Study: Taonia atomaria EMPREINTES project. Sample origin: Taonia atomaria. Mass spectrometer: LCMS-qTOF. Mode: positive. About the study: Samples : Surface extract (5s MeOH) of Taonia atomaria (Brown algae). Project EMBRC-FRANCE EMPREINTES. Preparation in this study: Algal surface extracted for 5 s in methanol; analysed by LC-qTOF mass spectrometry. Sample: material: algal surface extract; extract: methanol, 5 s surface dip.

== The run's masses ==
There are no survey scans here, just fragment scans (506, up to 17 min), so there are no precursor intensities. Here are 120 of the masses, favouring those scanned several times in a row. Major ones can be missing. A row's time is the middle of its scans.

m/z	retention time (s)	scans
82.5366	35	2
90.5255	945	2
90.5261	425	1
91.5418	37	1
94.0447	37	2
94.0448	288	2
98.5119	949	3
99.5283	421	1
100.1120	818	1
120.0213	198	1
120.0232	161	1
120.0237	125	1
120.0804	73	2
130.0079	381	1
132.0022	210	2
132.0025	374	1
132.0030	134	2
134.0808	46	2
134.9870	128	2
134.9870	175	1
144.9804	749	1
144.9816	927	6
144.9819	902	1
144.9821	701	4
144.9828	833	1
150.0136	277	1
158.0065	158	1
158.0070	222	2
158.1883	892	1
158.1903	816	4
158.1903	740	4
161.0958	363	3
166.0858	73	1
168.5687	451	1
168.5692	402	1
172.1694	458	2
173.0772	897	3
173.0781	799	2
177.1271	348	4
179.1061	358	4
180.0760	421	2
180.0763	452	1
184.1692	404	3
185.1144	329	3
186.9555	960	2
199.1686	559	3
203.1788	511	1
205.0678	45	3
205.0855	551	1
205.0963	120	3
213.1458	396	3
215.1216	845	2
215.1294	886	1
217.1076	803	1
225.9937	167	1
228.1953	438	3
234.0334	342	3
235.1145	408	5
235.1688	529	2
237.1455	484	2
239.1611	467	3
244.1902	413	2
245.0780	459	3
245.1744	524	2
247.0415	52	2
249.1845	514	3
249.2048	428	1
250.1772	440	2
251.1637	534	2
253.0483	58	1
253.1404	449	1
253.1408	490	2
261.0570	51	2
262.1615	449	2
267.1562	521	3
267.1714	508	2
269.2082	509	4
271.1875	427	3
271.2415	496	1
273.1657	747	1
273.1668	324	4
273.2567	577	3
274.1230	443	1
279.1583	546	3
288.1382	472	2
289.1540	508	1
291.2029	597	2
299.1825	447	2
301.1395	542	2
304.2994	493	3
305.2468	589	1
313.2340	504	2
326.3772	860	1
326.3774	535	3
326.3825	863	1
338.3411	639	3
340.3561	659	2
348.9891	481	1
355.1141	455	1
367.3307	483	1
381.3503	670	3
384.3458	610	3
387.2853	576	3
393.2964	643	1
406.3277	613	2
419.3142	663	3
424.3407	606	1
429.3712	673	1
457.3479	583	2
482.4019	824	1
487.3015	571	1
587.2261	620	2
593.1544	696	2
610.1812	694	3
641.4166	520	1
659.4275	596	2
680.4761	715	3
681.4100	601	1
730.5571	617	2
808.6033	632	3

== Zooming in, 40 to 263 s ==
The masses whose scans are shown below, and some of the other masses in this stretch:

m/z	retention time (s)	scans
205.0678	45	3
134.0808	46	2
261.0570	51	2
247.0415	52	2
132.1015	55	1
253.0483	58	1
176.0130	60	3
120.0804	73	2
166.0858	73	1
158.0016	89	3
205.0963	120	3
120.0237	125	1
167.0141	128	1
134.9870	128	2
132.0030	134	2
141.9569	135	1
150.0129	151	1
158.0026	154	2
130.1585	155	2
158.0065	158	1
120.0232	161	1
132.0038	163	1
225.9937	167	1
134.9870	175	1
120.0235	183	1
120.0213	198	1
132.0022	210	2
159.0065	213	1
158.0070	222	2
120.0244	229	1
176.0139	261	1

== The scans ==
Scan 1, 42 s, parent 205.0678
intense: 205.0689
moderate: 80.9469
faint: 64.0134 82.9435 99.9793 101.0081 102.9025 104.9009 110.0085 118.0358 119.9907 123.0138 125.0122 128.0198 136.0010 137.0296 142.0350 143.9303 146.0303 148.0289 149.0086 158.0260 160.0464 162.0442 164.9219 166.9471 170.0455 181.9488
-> Tentative composition C6H14NaO6+. This scan alone may not settle the call.

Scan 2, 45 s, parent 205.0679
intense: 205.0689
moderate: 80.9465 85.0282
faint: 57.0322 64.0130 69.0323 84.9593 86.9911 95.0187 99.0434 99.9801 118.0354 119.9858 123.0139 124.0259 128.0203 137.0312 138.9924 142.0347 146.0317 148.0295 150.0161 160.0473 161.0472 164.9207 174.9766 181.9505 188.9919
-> Composition C6H14NaO6+; not identified further. This scan alone may not settle the call.

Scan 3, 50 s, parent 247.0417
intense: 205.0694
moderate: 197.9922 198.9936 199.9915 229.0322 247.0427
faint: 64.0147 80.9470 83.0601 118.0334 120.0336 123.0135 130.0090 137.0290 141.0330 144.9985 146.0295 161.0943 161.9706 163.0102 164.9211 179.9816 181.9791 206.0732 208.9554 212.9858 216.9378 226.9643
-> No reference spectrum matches. Formula: undetermined. Mass differences fit H2O to 229.0322. Low-mass fragments fit 83.0601 C4H7N2+.

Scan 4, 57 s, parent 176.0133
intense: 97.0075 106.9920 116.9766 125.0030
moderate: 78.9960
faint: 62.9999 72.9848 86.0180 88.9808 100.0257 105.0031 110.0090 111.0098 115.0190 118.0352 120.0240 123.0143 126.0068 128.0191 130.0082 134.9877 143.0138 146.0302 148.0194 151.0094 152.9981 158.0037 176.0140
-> Probably not a sample metabolite as such: calcium adduct ion, CaC8H8O2+. (p = 0.65)

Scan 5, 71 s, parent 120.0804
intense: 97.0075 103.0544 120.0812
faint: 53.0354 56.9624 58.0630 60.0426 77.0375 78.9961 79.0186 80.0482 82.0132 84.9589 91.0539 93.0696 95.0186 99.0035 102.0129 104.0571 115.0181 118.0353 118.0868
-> Composition C8H10N+; not identified further. (p = 1.00).
Fragment ions: 77.0375 C6H5+ loss of C2H5N; 91.0539 C7H7+ loss of CH3N; 93.0696 C7H9+ loss of HCN; 103.0544 C8H7+ loss of NH3; 120.0812 precursor

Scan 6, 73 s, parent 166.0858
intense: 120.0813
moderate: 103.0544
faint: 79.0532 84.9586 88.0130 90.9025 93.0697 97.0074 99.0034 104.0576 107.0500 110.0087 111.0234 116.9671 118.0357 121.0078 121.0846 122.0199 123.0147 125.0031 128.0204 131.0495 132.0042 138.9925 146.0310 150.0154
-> Composition C9H12NO2+; not identified further. This scan alone may not settle the call. (p = 0.97).
Candidates, with the chance of each: 0.24 Cinnamic acid, O=C(O)C=Cc1ccccc1 as [M+NH4]+; 0.09 Phenylalanine, NC(Cc1ccccc1)C(=O)O as [M+H]+; 0.67 not listed
Fragment ions: 93.0697 C7H9+ loss of C2H3NO2; 103.0544 C8H7+ loss of CH5NO2; 120.0813 C8H10N+ loss of CH2O2

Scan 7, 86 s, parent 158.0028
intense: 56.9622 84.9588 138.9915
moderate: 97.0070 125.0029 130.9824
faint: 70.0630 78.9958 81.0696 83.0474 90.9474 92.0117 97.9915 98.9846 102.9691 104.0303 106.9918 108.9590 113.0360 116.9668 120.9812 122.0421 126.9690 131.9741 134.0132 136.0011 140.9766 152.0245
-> Probably not a sample metabolite as such: calcium adduct ion, CaC8H6O+. (p = 0.54)

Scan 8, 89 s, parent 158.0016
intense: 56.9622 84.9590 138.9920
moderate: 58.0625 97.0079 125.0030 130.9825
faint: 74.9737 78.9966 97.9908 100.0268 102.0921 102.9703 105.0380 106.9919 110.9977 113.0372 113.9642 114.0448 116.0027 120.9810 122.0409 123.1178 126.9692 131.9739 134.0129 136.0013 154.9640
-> Probably not a sample metabolite as such: calcium adduct ion, CaC6H4N3+. (p = 0.68)

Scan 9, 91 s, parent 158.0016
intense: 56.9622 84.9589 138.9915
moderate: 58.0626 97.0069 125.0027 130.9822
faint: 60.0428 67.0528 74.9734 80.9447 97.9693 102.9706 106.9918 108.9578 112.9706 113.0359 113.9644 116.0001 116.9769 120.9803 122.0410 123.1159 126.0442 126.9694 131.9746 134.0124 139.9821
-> Probably not a sample metabolite as such: calcium adduct ion, CaC6H4N3+. (p = 0.59)

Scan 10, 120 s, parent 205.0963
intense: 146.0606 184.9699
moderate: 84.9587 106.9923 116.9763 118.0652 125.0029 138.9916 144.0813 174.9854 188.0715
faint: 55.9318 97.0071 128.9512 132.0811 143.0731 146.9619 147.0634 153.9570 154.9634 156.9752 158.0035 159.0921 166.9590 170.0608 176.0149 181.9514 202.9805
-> [M+H]+ of C11H12N2O2; probably Tryptophan, NC(Cc1c[nH]c2ccccc12)C(=O)O or a near isomer. Some main peaks are unassigned, so the spectrum may be mixed.

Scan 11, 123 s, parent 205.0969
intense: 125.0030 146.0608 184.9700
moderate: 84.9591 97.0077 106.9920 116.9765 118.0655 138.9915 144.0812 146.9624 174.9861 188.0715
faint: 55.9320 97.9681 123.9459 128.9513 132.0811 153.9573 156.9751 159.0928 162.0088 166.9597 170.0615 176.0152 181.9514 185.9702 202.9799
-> Composition C11H13N2O2+; not identified further. This scan alone may not settle the call. Some main peaks are unassigned, so the spectrum may be mixed.

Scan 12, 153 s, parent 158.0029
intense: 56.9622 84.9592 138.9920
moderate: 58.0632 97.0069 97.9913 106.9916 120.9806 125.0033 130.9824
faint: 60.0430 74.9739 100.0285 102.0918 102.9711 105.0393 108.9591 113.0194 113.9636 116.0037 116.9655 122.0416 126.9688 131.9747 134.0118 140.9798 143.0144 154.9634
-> Probably not a sample metabolite as such: calcium adduct ion, CaC8H6O+. (p = 0.54)

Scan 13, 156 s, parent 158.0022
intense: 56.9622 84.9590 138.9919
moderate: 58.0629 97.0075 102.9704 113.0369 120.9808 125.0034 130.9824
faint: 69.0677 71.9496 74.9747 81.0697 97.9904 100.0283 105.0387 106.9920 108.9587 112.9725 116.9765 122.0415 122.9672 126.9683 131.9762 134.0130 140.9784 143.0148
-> Probably not a sample metabolite as such: calcium adduct ion, CaC8H6O+. (p = 0.54)

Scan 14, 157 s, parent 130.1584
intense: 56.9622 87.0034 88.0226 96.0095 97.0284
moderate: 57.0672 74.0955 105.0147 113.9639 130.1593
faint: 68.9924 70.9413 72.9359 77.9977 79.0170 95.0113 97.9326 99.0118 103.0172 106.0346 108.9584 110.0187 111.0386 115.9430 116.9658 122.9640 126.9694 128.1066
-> Tentative composition C8H20N+. This spectrum alone may not be enough to confirm it. Some main peaks are unassigned, so the spectrum may be mixed.

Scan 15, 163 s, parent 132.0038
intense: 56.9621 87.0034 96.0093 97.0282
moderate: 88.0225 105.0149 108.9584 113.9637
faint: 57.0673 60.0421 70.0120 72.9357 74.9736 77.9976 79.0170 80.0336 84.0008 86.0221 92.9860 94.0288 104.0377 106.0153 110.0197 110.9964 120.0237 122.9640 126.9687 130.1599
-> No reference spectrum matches. Formula: undetermined.

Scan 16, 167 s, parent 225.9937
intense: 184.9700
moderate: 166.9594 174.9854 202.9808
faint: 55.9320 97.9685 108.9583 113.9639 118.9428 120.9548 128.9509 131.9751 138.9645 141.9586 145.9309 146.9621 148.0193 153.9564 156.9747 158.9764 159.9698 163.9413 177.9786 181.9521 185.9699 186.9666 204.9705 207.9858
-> Likely inorganic or metal-containing ion. (p = 0.80)

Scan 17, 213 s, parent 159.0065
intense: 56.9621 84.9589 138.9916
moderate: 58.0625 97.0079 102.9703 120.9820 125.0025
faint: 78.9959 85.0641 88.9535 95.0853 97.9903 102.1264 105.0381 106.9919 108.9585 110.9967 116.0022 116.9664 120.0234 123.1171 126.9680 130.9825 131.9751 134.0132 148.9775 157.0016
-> Probably not a sample metabolite as such: calcium adduct ion, CaC3H7N2O3+. (p = 0.75)

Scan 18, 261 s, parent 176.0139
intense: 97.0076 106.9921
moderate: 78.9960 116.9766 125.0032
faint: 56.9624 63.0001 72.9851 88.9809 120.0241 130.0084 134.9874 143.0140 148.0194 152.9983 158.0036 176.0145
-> Probably not a sample metabolite as such: calcium adduct ion, CaC8H8O2+. (p = 0.65)

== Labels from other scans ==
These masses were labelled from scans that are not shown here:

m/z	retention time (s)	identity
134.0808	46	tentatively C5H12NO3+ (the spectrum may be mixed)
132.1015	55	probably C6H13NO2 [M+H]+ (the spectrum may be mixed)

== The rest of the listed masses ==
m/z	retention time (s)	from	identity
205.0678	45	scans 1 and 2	tentatively C6H14NaO6+
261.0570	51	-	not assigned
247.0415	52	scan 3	not assigned
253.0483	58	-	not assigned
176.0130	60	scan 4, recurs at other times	probably a calcium adduct ion (perhaps background, or a peak's tail)
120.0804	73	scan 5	C8H10N+
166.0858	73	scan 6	probably C9H12NO2+
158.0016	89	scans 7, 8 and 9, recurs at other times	probably a calcium adduct ion (perhaps background, or a peak's tail)
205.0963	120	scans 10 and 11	likely Tryptophan or an isomer, C11H12N2O2 [M+H]+ (the spectrum may be mixed)
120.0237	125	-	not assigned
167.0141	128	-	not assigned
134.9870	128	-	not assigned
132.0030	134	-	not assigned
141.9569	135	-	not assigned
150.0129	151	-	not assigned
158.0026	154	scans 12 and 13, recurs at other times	probably a calcium adduct ion (perhaps background, or a peak's tail)
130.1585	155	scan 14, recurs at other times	tentatively C8H20N+ (the spectrum may be mixed) (perhaps background, or a peak's tail)
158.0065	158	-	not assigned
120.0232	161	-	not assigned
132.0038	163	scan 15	not assigned
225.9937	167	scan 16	probably an inorganic or metal-containing ion
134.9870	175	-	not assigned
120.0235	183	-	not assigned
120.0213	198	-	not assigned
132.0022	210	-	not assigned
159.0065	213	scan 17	probably a calcium adduct ion
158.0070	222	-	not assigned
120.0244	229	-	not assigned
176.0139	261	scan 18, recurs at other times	probably a calcium adduct ion (perhaps background, or a peak's tail)